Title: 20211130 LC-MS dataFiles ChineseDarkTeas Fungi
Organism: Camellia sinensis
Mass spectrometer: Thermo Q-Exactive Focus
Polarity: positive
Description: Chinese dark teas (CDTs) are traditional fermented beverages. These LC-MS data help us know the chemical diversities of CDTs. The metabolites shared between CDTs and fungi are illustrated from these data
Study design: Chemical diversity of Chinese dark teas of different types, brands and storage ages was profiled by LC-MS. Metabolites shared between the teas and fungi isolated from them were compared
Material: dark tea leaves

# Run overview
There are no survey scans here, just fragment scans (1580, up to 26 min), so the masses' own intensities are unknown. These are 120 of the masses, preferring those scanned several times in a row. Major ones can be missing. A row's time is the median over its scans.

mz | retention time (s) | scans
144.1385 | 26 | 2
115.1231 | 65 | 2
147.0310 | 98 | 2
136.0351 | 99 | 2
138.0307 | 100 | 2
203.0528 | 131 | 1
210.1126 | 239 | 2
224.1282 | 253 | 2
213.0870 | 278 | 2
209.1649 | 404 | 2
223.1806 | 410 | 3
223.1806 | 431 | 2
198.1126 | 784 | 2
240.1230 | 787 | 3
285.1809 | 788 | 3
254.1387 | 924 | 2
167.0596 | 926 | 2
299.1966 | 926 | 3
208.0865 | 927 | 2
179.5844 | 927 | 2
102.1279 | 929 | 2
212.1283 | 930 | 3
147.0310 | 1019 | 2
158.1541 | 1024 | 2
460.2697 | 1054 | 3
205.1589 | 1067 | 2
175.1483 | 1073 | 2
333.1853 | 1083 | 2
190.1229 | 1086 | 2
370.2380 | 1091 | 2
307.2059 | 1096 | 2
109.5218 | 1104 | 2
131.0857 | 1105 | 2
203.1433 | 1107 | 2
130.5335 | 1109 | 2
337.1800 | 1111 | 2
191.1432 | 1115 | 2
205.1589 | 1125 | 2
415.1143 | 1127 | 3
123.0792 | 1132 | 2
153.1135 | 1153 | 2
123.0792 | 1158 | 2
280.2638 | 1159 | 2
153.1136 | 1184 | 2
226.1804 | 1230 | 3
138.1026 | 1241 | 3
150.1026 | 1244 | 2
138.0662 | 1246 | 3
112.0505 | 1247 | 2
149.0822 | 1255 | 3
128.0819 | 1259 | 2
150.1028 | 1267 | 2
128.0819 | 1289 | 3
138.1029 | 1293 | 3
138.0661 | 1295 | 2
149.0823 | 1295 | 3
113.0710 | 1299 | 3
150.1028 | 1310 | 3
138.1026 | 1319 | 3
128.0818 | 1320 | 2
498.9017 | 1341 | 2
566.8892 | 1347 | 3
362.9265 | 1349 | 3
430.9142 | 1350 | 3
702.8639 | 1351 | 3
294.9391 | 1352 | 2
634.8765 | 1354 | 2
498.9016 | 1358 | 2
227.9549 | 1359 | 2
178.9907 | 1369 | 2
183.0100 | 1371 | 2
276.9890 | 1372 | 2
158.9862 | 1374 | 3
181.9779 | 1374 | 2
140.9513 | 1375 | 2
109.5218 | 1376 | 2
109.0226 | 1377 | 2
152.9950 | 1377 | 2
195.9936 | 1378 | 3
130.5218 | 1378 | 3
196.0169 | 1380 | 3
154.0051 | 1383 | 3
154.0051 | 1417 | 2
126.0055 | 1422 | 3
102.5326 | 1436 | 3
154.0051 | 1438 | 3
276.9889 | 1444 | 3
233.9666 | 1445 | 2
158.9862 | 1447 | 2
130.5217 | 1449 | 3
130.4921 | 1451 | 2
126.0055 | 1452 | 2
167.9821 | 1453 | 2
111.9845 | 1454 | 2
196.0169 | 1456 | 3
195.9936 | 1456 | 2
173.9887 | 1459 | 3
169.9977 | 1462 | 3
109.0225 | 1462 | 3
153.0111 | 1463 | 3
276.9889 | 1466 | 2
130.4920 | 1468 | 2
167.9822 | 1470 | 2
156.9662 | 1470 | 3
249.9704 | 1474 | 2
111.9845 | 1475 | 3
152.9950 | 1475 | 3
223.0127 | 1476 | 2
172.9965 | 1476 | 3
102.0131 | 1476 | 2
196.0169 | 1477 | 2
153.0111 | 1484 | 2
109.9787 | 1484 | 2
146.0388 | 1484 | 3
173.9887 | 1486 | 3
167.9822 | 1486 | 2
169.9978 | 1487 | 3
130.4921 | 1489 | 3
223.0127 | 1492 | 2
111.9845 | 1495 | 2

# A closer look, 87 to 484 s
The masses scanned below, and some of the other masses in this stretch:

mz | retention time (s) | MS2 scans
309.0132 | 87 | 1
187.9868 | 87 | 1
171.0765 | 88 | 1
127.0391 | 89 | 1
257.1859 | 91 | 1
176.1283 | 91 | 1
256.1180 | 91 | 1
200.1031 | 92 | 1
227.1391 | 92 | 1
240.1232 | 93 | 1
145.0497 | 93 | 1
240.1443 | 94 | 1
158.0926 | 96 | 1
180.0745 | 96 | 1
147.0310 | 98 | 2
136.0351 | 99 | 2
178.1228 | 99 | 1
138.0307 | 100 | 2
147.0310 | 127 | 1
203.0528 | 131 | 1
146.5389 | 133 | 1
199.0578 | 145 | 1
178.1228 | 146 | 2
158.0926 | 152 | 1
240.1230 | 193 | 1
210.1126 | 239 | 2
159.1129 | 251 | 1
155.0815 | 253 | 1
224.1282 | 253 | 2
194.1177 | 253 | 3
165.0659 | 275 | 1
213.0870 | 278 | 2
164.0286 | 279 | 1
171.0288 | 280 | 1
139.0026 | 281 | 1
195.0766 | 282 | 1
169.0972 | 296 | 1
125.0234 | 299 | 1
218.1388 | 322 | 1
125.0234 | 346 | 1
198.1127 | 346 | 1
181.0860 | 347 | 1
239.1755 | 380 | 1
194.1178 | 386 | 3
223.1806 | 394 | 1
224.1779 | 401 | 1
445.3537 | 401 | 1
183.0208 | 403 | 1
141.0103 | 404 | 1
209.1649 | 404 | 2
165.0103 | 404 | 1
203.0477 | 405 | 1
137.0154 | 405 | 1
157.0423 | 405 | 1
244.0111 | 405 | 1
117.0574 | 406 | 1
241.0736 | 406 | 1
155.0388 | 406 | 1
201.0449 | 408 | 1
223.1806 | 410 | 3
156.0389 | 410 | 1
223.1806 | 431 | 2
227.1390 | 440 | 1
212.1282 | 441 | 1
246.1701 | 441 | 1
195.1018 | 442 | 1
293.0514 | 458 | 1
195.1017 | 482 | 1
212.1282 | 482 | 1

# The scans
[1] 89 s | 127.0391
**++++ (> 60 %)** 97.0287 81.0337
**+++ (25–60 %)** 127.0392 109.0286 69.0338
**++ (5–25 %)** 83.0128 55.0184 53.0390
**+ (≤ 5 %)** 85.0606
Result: Composition C6H7O3+; not identified further.
Peak formulas, by exact mass:
  m/z 127.0392 precursor
  m/z 109.0286 C6H5O2+ loss of H2O
  m/z 97.0287 C5H5O2+ loss of CH2O
  m/z 83.0128 C4H3O2+ loss of C2H4O
  m/z 81.0337 C5H5O+ loss of CH2O2
  m/z 69.0338 C4H5O+ loss of C2H2O2
  m/z 55.0184 C3H3O+ loss of C3H4O2
  m/z 53.0390 C4H5+ loss of C2H2O3

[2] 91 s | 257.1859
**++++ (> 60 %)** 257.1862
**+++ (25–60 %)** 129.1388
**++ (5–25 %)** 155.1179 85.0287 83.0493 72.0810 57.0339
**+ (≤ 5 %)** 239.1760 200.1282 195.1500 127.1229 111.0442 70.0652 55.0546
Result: C13H25N2O3+; most likely C13H24N2O3 as [M+H]+. No structure assigned.
Peak formulas, by exact mass:
  m/z 257.1862 precursor
  m/z 239.1760 C13H23N2O2+ loss of H2O
  m/z 200.1282 C10H18NO3+ loss of C3H7N
  m/z 195.1500 C11H19N2O+ loss of C2H6O2
  m/z 155.1179 C8H15N2O+
  m/z 129.1388 C7H17N2+
  m/z 127.1229 C7H15N2+
  m/z 111.0442 C6H7O2+
  m/z 85.0287 C4H5O2+
  m/z 83.0493 C5H7O+
  m/z 72.0810 C4H10N+
  m/z 70.0652 C4H8N+
  m/z 57.0339 C3H5O+
  m/z 55.0546 C4H7+

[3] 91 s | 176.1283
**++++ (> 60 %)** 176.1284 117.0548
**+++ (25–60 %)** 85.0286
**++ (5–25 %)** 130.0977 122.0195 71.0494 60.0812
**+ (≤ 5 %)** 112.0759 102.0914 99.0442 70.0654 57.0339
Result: Level 3: related to the [M]+ ion of Carnitine, C[N+](C)(C)CC(O)CC(=O)O, with +CH2 (+14.0157 Da). That gives C8H18NO3+. The link is tentative.
Peak formulas, by exact mass:
  m/z 176.1284 precursor
  m/z 117.0548 C5H9O3+ loss of C3H9N
  m/z 112.0759 C6H10NO+
  m/z 102.0914 C5H12NO+ loss of C3H6O2
  m/z 99.0442 C5H7O2+
  m/z 85.0286 C4H5O2+
  m/z 71.0494 C4H7O+
  m/z 70.0654 C4H8N+
  m/z 60.0812 C3H10N+
  m/z 57.0339 C3H5O+

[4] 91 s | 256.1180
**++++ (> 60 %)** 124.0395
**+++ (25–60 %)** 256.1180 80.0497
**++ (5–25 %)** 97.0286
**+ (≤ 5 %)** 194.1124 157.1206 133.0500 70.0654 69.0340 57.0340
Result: Tentative composition C12H18NO5+.
Peak formulas, by exact mass:
  m/z 256.1180 precursor
  m/z 133.0500 C5H9O4+
  m/z 124.0395 C6H6NO2+
  m/z 97.0286 C5H5O2+
  m/z 80.0497 C5H6N+

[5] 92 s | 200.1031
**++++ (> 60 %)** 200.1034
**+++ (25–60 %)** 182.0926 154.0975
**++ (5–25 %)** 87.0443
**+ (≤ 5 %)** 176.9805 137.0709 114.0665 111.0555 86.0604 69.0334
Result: C8H14N3O3+; most likely C8H13N3O3 as [M+H]+. No structure assigned. Class: Carboxylic acids and derivatives.
Ranked candidates for C8H13N3O3 [M+H]+:
  4-(2-imino-3-methyl-5-oxoimidazolidin-1-yl)butanoic acid, CN1CC(=O)N(CCCC(=O)O)C1=N 20%
  CN1CC(=O)NC1=NCCCC(=O)O (in silico) 3%
  none of these 77%
Peak formulas, by exact mass:
  m/z 200.1034 precursor
  m/z 182.0926 C8H12N3O2+ loss of H2O
  m/z 154.0975 C7H12N3O+ loss of CH2O2
  m/z 137.0709 C7H9N2O+ loss of CH5NO2
  m/z 114.0665 C4H8N3O+ loss of C4H6O2
  m/z 111.0555 C5H7N2O+ loss of C3H7NO2
  m/z 87.0443 C4H7O2+
  m/z 86.0604 C4H8NO+
  m/z 69.0334 C4H5O+

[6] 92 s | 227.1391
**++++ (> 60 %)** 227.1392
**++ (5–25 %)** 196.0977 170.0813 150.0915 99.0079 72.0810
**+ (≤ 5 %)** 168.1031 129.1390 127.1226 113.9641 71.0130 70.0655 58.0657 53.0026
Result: Likely 4-oxo-4-(3,4,5-trimethylpiperazin-1-yl)but-2-enoic acid, CC1CN(C(=O)C=CC(=O)O)CC(C)N1C (C11H18N2O3, [M+H]+).
Ranked candidates for C11H18N2O3 [M+H]+:
  4-oxo-4-(3,4,5-trimethylpiperazin-1-yl)but-2-enoic acid, CC1CN(C(=O)C=CC(=O)O)CC(C)N1C 80%
  none of these 20%
Peak formulas, by exact mass:
  m/z 227.1392 precursor
  m/z 196.0977 C10H14NO3+ loss of CH5N
  m/z 170.0813 C8H12NO3+ loss of C3H7N
  m/z 168.1031 C9H14NO2+ loss of C2H5NO
  m/z 150.0915 C9H12NO+ loss of C2H7NO2
  m/z 129.1390 C7H17N2+ (piece *N1CC(C)N(C)C(C)C1)
  m/z 127.1226 C7H15N2+ (piece *N1CC(C)N(C)C(C)C1)
  m/z 99.0079 C4H3O3+ (piece *C(=O)C=CC(=O)O)
  m/z 72.0810 C4H10N+
  m/z 71.0130 C3H3O2+
  m/z 70.0655 C4H8N+
  m/z 58.0657 C3H8N+
  m/z 53.0026 C3HO+

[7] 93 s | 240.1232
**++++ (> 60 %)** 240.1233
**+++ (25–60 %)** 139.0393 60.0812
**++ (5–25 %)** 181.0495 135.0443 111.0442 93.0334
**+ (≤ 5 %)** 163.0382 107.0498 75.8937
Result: Composition C12H18NO4+; not identified further. Class: Carboxylic acids and derivatives.
Peak formulas, by exact mass:
  m/z 240.1233 precursor
  m/z 181.0495 C9H9O4+ loss of C3H9N
  m/z 139.0393 C7H7O3+
  m/z 135.0443 C8H7O2+
  m/z 111.0442 C6H7O2+
  m/z 107.0498 C7H7O+
  m/z 93.0334 C6H5O+
  m/z 60.0812 C3H10N+

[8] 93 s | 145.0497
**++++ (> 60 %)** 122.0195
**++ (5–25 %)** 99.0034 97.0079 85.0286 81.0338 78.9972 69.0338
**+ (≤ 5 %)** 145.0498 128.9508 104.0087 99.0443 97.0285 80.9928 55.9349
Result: Composition C6H9O4+; not identified further. Some main peaks are unassigned, so the spectrum may be mixed.

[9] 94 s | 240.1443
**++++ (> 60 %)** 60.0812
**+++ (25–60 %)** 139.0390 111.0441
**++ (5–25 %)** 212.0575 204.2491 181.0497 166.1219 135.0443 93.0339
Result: Tentative composition C9H22NO6+. This ion alone may not settle the call.
Peak formulas, by exact mass:
  m/z 111.0441 C6H7O2+
  m/z 93.0339 C6H5O+
  m/z 60.0812 C3H10N+

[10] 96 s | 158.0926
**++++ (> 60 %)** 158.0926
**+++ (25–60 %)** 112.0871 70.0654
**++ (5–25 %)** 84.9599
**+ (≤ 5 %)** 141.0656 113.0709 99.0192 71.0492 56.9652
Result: C6H12N3O2+; most likely C6H11N3O2 as [M+H]+. No structure assigned. Class: Carboxylic acids and derivatives.
Ranked candidates for C6H11N3O2 [M+H]+:
  2-amino-5-(cyanoamino)pentanoic acid, N#CNCCCC(N)C(=O)O 15%
  NC1=NCCCC(C(=O)O)N1 15%
  2-amino-2-(propyliminomethylimino)acetic acid, CCCN=CN=C(N)C(=O)O 4%
  none of these 66%
Peak formulas, by exact mass:
  m/z 158.0926 precursor
  m/z 141.0656 C6H9N2O2+ loss of NH3
  m/z 112.0871 C5H10N3+ loss of CH2O2
  m/z 70.0654 C4H8N+ loss of C2H4N2O2

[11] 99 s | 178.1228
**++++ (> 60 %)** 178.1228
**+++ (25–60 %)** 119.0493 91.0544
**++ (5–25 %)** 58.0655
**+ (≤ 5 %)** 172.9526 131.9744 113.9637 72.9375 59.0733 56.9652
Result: Composition C11H16NO+; not identified further.
Ranked candidates for C11H16NO [M]+:
  (3-formylphenyl)methyl-trimethylazanium, C[N+](C)(C)Cc1cccc(C=O)c1 34%
  (2-formylphenyl)methyl-trimethylazanium, C[N+](C)(C)Cc1ccccc1C=O 27%
  trimethyl(phenacyl)azanium, C[N+](C)(C)CC(=O)c1ccccc1 16%
  (4-formylphenyl)methyl-trimethylazanium, C[N+](C)(C)Cc1ccc(C=O)cc1 4%
  none of these 19%
Peak formulas, by exact mass:
  m/z 178.1228 precursor
  m/z 119.0493 C8H7O+ loss of C3H9N
  m/z 91.0544 C7H7+ loss of C4H9NO
  m/z 58.0655 C3H8N+

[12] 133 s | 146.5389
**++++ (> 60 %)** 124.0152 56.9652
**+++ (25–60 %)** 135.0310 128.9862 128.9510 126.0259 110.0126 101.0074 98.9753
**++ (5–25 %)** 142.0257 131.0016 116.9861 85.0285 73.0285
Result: Unknown.

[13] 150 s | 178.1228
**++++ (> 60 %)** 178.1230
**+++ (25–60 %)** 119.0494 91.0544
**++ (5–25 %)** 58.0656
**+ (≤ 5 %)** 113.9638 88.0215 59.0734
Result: Composition C11H16NO+; not identified further.
Ranked candidates for C11H16NO [M]+:
  (3-formylphenyl)methyl-trimethylazanium, C[N+](C)(C)Cc1cccc(C=O)c1 34%
  (2-formylphenyl)methyl-trimethylazanium, C[N+](C)(C)Cc1ccccc1C=O 27%
  trimethyl(phenacyl)azanium, C[N+](C)(C)CC(=O)c1ccccc1 16%
  (4-formylphenyl)methyl-trimethylazanium, C[N+](C)(C)Cc1ccc(C=O)cc1 4%
  none of these 19%
Peak formulas, by exact mass:
  m/z 178.1230 precursor
  m/z 119.0494 C8H7O+ loss of C3H9N
  m/z 91.0544 C7H7+ loss of C4H9NO
  m/z 58.0656 C3H8N+

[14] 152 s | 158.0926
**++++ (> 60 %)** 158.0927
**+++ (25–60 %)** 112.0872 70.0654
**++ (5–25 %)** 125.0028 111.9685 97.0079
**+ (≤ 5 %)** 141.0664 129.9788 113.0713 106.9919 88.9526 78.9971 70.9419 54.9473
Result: C6H12N3O2+; most likely C6H11N3O2 as [M+H]+. No structure assigned. Class: Carboxylic acids and derivatives.
Ranked candidates for C6H11N3O2 [M+H]+:
  2-amino-5-(cyanoamino)pentanoic acid, N#CNCCCC(N)C(=O)O 20%
  NC1=NCCCC(C(=O)O)N1 20%
  2-amino-2-(propyliminomethylimino)acetic acid, CCCN=CN=C(N)C(=O)O 4%
  none of these 56%
Peak formulas, by exact mass:
  m/z 158.0927 precursor
  m/z 112.0872 C5H10N3+ loss of CH2O2
  m/z 70.0654 C4H8N+ loss of C2H4N2O2

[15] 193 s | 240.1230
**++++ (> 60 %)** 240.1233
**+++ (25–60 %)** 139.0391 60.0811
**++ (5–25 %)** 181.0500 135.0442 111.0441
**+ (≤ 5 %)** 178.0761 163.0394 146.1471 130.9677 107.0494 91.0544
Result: Composition C12H18NO4+; not identified further. Class: Carboxylic acids and derivatives.
Ranked candidates for C12H17NO4 [M]+:
  3-(3,4-dihydroxyphenyl)-2-(trimethylazaniumyl)propanoate, C[N+](C)(C)C(Cc1ccc(O)c(O)c1)C(=O)[O-] 22%
  none of these 78%
Peak formulas, by exact mass:
  m/z 240.1233 precursor
  m/z 181.0500 C9H9O4+ loss of C3H9N
  m/z 163.0394 C9H7O3+
  m/z 139.0391 C7H7O3+
  m/z 135.0442 C8H7O2+
  m/z 111.0441 C6H7O2+
  m/z 107.0494 C7H7O+
  m/z 91.0544 C7H7+
  m/z 60.0811 C3H10N+

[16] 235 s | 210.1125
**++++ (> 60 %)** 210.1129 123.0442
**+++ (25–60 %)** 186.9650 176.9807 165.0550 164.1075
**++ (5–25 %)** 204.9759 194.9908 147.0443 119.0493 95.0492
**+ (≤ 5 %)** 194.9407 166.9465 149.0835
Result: C11H16NO3+; most likely C11H15NO3 as [M+H]+. No structure assigned. Class: Carboxylic acids and derivatives.
Ranked candidates for C11H15NO3 [M+H]+:
  CN(C)C(Cc1ccc(O)cc1)C(=O)O 33%
  none of these 67%
Peak formulas, by exact mass:
  m/z 210.1129 precursor
  m/z 165.0550 C9H9O3+ loss of C2H7N
  m/z 164.1075 C10H14NO+ loss of CH2O2
  m/z 147.0443 C9H7O2+
  m/z 123.0442 C7H7O2+ loss of C4H9NO
  m/z 119.0493 C8H7O+ loss of C3H9NO2
  m/z 95.0492 C6H7O+

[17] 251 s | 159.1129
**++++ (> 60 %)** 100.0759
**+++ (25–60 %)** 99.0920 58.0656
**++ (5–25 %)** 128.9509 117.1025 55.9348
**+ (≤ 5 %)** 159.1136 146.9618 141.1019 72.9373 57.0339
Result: [M+H]+ of C7H14N2O2; best candidate, uncertain: N-(3-acetamidopropyl)acetamide, CC(=O)NCCCNC(C)=O. Class: Carboxylic acids and derivatives.
Ranked candidates for C7H14N2O2 [M+H]+:
  N-(3-acetamidopropyl)acetamide, CC(=O)NCCCNC(C)=O 70%
  none of these 30%
Peak formulas, by exact mass:
  m/z 159.1136 precursor
  m/z 117.1025 C5H13N2O+ loss of C2H2O
  m/z 100.0759 C5H10NO+ loss of C2H5NO
  m/z 99.0920 C5H11N2+ loss of C2H4O2
  m/z 58.0656 C3H8N+

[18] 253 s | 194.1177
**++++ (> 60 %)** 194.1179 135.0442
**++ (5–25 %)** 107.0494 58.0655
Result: C11H16NO2+; most likely C11H16NO2 as [M]+. No structure assigned.
Ranked candidates for C11H16NO2 [M]+:
  (4-carboxyphenyl)methyl-trimethylazanium, C[N+](C)(C)Cc1ccc(C(=O)O)cc1 52%
  (3-carboxyphenyl)methyl-trimethylazanium, C[N+](C)(C)Cc1cccc(C(=O)O)c1 6%
  none of these 42%
Peak formulas, by exact mass:
  m/z 194.1179 precursor
  m/z 135.0442 C8H7O2+ loss of C3H9N
  m/z 107.0494 C7H7O+ loss of C4H9NO
  m/z 58.0655 C3H8N+

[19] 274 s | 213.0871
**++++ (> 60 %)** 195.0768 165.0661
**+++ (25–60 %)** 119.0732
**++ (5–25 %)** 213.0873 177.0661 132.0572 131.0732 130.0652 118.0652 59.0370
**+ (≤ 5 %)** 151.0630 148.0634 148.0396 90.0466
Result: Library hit: NC(CO)C(O)c1ccc([N+](=O)[O-])cc1; C9H12N2O4; [M+H]+. A positional isomer or stereoisomer could give the same spectrum. Compound class: Benzene and substituted derivatives.
Peak formulas, by exact mass:
  m/z 213.0873 precursor
  m/z 195.0768 C9H11N2O3+ loss of H2O
  m/z 177.0661 C9H9N2O2+ loss of 2 H2O
  m/z 165.0661 C8H9N2O2+ loss of CH4O2
  m/z 148.0396 C8H6NO2+
  m/z 119.0732 C8H9N+•
  m/z 118.0652 C8H8N+ loss of CH5NO4

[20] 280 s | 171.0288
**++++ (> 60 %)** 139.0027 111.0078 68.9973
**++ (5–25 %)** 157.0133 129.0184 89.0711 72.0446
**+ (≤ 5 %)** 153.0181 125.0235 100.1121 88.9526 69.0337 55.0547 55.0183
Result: Composition C7H7O5+; not identified further.
Peak formulas, by exact mass:
  m/z 157.0133 C6H5O5+ loss of CH2
  m/z 129.0184 C5H5O4+ loss of C2H2O
  m/z 111.0078 C5H3O3+ loss of C2H4O2
  m/z 68.9973 C3HO2+
  m/z 55.0183 C3H3O+

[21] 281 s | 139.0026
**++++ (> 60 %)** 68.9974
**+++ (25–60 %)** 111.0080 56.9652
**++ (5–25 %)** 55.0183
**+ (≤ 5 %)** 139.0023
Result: Composition C6H3O4+; not identified further.
Ranked candidates for C6H4O5 [M+H-H2O]+:
  2-hydroxy-6-oxopyran-4-carboxylic acid, O=C(O)c1cc(O)oc(=O)c1 5%
  4-hydroxy-6-oxopyran-3-carboxylic acid, O=C(O)c1coc(=O)cc1O 5%
  4-hydroxy-6-oxopyran-2-carboxylic acid, O=C(O)c1cc(O)cc(=O)o1 4%
  none of these 86%
Peak formulas, by exact mass:
  m/z 139.0023 precursor
  m/z 111.0080 C5H3O3+ loss of CO
  m/z 68.9974 C3HO2+ loss of C3H2O2
  m/z 55.0183 C3H3O+ loss of C3O3

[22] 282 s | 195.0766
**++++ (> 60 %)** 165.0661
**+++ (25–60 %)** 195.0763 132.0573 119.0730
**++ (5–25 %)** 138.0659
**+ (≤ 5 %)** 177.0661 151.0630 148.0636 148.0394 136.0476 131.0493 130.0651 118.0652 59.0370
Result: Comes out with scan 19, and the two masses fit one molecule, C9H12N2O4, as [M+H]+ there and [M+H-H2O]+ here. The ion is then C9H11N2O3+.
Peak formulas, by exact mass:
  m/z 195.0763 precursor
  m/z 177.0661 C9H9N2O2+ loss of H2O
  m/z 165.0661 C8H9N2O2+ loss of CH2O
  m/z 119.0730 C8H9N+•

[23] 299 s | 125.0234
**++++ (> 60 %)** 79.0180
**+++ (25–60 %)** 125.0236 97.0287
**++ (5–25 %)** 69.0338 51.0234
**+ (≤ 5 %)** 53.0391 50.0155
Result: Composition C6H5O3+; not identified further.
Peak formulas, by exact mass:
  m/z 125.0236 precursor
  m/z 97.0287 C5H5O2+ loss of CO
  m/z 79.0180 C5H3O+ loss of CH2O2
  m/z 69.0338 C4H5O+ loss of C2O2
  m/z 53.0391 C4H5+ loss of C2O3
  m/z 51.0234 C4H3+ loss of C2H2O3

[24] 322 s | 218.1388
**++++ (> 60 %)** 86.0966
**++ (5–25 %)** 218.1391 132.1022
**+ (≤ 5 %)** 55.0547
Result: Composition C10H20NO4+; not identified further. Class: Carboxylic acids and derivatives.
Peak formulas, by exact mass:
  m/z 218.1391 precursor
  m/z 132.1022 C6H14NO2+ loss of C4H6O2
  m/z 86.0966 C5H12N+

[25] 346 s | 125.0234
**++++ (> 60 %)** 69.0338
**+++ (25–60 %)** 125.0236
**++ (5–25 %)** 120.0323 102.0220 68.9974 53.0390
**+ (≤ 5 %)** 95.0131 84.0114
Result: Composition C6H5O3+; not identified further.
Ranked candidates for C6H4O3 [M+H]+:
  2-oxopyran-4-carbaldehyde, O=Cc1ccoc(=O)c1 14%
  1H-furo[3,4-c]furan-3-one, O=C1OCc2cocc21 10%
  2,5-Furandicarboxaldehyde, O=Cc1ccc(C=O)o1 4%
  none of these 72%
Peak formulas, by exact mass:
  m/z 125.0236 precursor
  m/z 69.0338 C4H5O+ loss of C2O2
  m/z 68.9974 C3HO2+ loss of C3H4O
  m/z 53.0390 C4H5+ loss of C2O3

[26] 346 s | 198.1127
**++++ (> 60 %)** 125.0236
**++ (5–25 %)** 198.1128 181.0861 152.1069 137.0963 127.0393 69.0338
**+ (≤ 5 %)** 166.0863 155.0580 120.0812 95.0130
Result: Composition C10H16NO3+; not identified further. Class: Pyrans.
Peak formulas, by exact mass:
  m/z 198.1128 precursor
  m/z 181.0861 C10H13O3+ loss of NH3
  m/z 152.1069 C9H14NO+ loss of CH2O2
  m/z 137.0963 C9H13O+ loss of CH3NO2
  m/z 127.0393 C6H7O3+ loss of C4H9N
  m/z 125.0236 C6H5O3+ loss of C4H11N
  m/z 69.0338 C4H5O+

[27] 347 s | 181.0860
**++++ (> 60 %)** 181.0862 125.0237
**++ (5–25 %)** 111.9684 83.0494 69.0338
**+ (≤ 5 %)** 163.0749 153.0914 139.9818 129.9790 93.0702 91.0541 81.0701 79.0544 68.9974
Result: Composition C10H13O3+; not identified further.
Peak formulas, by exact mass:
  m/z 181.0862 precursor
  m/z 125.0237 C6H5O3+ loss of C4H8
  m/z 83.0494 C5H7O+ loss of C5H6O2
  m/z 69.0338 C4H5O+
  m/z 68.9974 C3HO2+

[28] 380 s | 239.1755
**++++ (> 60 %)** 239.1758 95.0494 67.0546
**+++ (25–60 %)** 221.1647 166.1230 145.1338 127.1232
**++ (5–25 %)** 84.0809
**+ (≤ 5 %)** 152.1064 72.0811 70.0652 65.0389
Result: C13H23N2O2+; most likely C13H22N2O2 as [M+H]+. No structure assigned.
Ranked candidates for C13H22N2O2 [M+H]+:
  CC=CC=CC(=O)N1CC(C)N(C)CC1CO (in silico) 15%
  none of these 85%
Peak formulas, by exact mass:
  m/z 239.1758 precursor
  m/z 221.1647 C13H21N2O+ loss of H2O
  m/z 166.1230 C10H16NO+ loss of C3H7NO
  m/z 145.1338 C7H17N2O+ loss of C6H6O
  m/z 127.1232 C7H15N2+
  m/z 95.0494 C6H7O+
  m/z 84.0809 C5H10N+
  m/z 72.0811 C4H10N+
  m/z 67.0546 C5H7+
  m/z 65.0389 C5H5+

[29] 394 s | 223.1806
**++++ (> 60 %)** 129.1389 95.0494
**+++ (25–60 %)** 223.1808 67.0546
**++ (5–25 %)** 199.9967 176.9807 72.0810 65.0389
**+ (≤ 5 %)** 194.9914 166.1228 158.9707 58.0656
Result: C13H23N2O+; most likely C13H22N2O as [M+H]+. No structure assigned.
Ranked candidates for C13H22N2O [M+H]+:
  Nigragillin, CC=CC=CC(=O)N1CC(C)N(C)CC1C 28%
  1-(2,4,6-trimethylpiperazin-1-yl)hexa-2,4-dien-1-one, CC=CC=CC(=O)N1C(C)CN(C)CC1C 10%
  none of these 62%
Peak formulas, by exact mass:
  m/z 223.1808 precursor
  m/z 129.1389 C7H17N2+ loss of C6H6O
  m/z 95.0494 C6H7O+
  m/z 72.0810 C4H10N+
  m/z 67.0546 C5H7+
  m/z 65.0389 C5H5+

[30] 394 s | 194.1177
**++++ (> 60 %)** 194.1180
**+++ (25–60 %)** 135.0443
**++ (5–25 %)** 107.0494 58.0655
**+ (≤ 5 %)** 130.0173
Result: C11H16NO2+; most likely C11H16NO2 as [M]+. No structure assigned.
Ranked candidates for C11H16NO2 [M]+:
  (4-carboxyphenyl)methyl-trimethylazanium, C[N+](C)(C)Cc1ccc(C(=O)O)cc1 52%
  (3-carboxyphenyl)methyl-trimethylazanium, C[N+](C)(C)Cc1cccc(C(=O)O)c1 6%
  none of these 42%
Peak formulas, by exact mass:
  m/z 194.1180 precursor
  m/z 135.0443 C8H7O2+ loss of C3H9N
  m/z 107.0494 C7H7O+ loss of C4H9NO
  m/z 58.0655 C3H8N+

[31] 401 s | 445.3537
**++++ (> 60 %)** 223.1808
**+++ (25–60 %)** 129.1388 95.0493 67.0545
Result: Composition C26H45N4O2+; not identified further.
Peak formulas, by exact mass:
  m/z 223.1808 C13H23N2O+
  m/z 129.1388 C7H17N2+
  m/z 95.0493 C6H7O+
  m/z 67.0545 C5H7+

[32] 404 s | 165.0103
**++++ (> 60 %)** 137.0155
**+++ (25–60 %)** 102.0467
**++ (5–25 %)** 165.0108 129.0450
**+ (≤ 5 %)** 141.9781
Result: Composition C9H6ClO+; not identified further.
Peak formulas, by exact mass:
  m/z 165.0108 precursor
  m/z 137.0155 C8H6Cl+ loss of CO
  m/z 102.0467 C8H6+•

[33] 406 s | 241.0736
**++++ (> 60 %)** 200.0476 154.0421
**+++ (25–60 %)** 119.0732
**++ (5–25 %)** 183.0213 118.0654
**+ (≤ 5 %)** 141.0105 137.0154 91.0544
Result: Composition C11H14ClN2O2+; not identified further. Class: Carboxylic acids and derivatives.
Peak formulas, by exact mass:
  m/z 200.0476 C9H11ClNO2+ loss of C2H3N
  m/z 183.0213 C9H8ClO2+ loss of C2H6N2
  m/z 154.0421 C8H9ClN+ loss of C3H5NO2
  m/z 141.0105 C7H6ClO+
  m/z 119.0732 C8H9N+•
  m/z 118.0654 C8H8N+

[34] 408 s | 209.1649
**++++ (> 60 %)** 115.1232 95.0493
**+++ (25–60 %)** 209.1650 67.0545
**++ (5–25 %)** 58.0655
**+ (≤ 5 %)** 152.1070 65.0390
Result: C12H21N2O+; most likely C12H20N2O as [M+H]+. No structure assigned.
Ranked candidates for C12H20N2O [M+H]+:
  1-(2,6-dimethylpiperazin-1-yl)hexa-2,4-dien-1-one, CC=CC=CC(=O)N1C(C)CNCC1C 14%
  1-[(2R,5S)-2,5-dimethylpiperazin-1-yl]hexa-2,4-dien-1-one, CC=CC=CC(=O)N1CC(C)NCC1C 11%
  1-(3,5-dimethylpiperazin-1-yl)hexa-2,4-dien-1-one, CC=CC=CC(=O)N1CC(C)NC(C)C1 4%
  none of these 71%
Peak formulas, by exact mass:
  m/z 209.1650 precursor
  m/z 115.1232 C6H15N2+ loss of C6H6O
  m/z 95.0493 C6H7O+
  m/z 67.0545 C5H7+
  m/z 58.0655 C3H8N+

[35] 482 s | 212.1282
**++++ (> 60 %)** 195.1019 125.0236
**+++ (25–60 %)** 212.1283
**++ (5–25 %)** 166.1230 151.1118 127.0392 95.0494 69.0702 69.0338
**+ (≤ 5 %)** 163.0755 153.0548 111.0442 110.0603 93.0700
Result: C11H18NO3+; most likely C11H17NO3 as [M+H]+. No structure assigned. Class: Pyrans.
Peak formulas, by exact mass:
  m/z 212.1283 precursor
  m/z 195.1019 C11H15O3+ loss of NH3
  m/z 166.1230 C10H16NO+ loss of CH2O2
  m/z 163.0755 C10H11O2+
  m/z 153.0548 C8H9O3+ loss of C3H9N
  m/z 151.1118 C10H15O+ loss of CH3NO2
  m/z 127.0392 C6H7O3+ loss of C5H11N
  m/z 125.0236 C6H5O3+ loss of C5H13N
  m/z 110.0603 C6H8NO+
  m/z 95.0494 C6H7O+
  m/z 69.0702 C5H9+
  m/z 69.0338 C4H5O+

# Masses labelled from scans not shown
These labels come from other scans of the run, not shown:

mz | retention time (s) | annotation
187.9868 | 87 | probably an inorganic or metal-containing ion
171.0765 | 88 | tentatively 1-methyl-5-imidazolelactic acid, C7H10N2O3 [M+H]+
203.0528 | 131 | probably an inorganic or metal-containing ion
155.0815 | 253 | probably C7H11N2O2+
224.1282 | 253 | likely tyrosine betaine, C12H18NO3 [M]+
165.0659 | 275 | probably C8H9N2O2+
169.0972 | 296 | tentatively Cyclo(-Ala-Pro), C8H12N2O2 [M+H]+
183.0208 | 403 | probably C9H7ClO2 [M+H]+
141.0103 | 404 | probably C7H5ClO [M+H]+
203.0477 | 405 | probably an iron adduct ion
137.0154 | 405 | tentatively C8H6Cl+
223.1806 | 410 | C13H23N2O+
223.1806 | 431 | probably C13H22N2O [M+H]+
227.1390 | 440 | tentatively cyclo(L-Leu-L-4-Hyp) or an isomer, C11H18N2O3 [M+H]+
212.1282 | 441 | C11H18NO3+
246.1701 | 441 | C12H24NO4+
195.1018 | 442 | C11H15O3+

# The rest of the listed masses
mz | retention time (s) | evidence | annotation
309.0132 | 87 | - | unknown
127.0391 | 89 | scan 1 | C6H7O3+
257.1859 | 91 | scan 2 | probably C13H24N2O3 [M+H]+
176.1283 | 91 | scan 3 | C8H18NO3+
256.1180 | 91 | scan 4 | tentatively C12H18NO5+
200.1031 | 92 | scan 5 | probably C8H13N3O3 [M+H]+
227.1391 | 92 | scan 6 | likely 4-oxo-4-(3,4,5-trimethylpiperazin-1-yl)but-2-enoic acid, C11H18N2O3 [M+H]+
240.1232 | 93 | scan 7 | C12H18NO4+
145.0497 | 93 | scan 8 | probably C6H9O4+ (the spectrum may be mixed)
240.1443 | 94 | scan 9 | tentatively C9H22NO6+
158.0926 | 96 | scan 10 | probably C6H11N3O2 [M+H]+
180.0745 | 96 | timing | probably [M+Na]+ of the molecule that gives 158.0926 (C6H11N3O2)
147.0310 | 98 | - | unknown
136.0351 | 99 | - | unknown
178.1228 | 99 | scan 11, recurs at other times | C11H16NO+ (perhaps background, or a peak's tail)
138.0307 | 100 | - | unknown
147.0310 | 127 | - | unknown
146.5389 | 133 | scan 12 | unknown
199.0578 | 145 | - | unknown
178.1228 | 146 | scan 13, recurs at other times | C11H16NO+ (perhaps background, or a peak's tail)
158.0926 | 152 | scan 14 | probably C6H11N3O2 [M+H]+
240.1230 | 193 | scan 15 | C12H18NO4+
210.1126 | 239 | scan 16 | probably C11H15NO3 [M+H]+
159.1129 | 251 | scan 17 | tentatively N-(3-acetamidopropyl)acetamide, C7H14N2O2 [M+H]+
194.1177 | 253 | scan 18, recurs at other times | probably C11H16NO2 [M]+ (perhaps background, or a peak's tail)
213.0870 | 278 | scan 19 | putatively NC(CO)C(O)c1ccc([N+](=O)[O-])cc1, C9H12N2O4 [M+H]+
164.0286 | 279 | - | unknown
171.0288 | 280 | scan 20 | C7H7O5+
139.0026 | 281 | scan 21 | C6H3O4+
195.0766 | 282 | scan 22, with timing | probably [M+H-H2O]+ of the molecule that gives 213.0870 (putatively NC(CO)C(O)c1ccc([N+](=O)[O-])cc1)
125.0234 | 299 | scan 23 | C6H5O3+
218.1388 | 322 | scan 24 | C10H20NO4+
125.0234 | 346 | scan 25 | C6H5O3+
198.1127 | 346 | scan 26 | C10H16NO3+
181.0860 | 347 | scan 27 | C10H13O3+
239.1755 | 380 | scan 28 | probably C13H22N2O2 [M+H]+
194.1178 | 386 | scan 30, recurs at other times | probably C11H16NO2 [M]+ (perhaps background, or a peak's tail)
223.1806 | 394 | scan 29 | probably C13H22N2O [M+H]+
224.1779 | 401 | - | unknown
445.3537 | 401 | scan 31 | C26H45N4O2+
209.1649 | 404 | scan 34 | probably C12H20N2O [M+H]+
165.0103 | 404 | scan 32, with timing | probably [M+H-H2O]+ of the molecule that gives 183.0208 (C9H7ClO2)
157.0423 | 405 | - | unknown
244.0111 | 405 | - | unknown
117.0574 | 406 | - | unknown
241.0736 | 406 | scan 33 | C11H14ClN2O2+
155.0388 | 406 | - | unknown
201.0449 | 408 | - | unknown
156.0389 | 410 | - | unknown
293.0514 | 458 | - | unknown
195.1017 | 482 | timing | probably [M+H-NH3]+ of the molecule that gives 212.1282 (C11H17NO3)
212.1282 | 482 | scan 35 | probably C11H17NO3 [M+H]+

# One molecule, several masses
- At 96 s, 2 masses probably come from one molecule, C6H11N3O2: 158.0926 [M+H]+ and 180.0745 [M+Na]+.
- At 278 s, 2 masses probably come from one molecule, putatively NC(CO)C(O)c1ccc([N+](=O)[O-])cc1 (C9H12N2O4): 213.0870 [M+H]+ and 195.0766 [M+H-H2O]+.
- At 403 s, 2 masses probably come from one molecule, C9H7ClO2: 183.0208 [M+H]+ and 165.0103 [M+H-H2O]+.
- At 482 s, 2 masses probably come from one molecule, C11H17NO3: 212.1282 [M+H]+ and 195.1017 [M+H-NH3]+.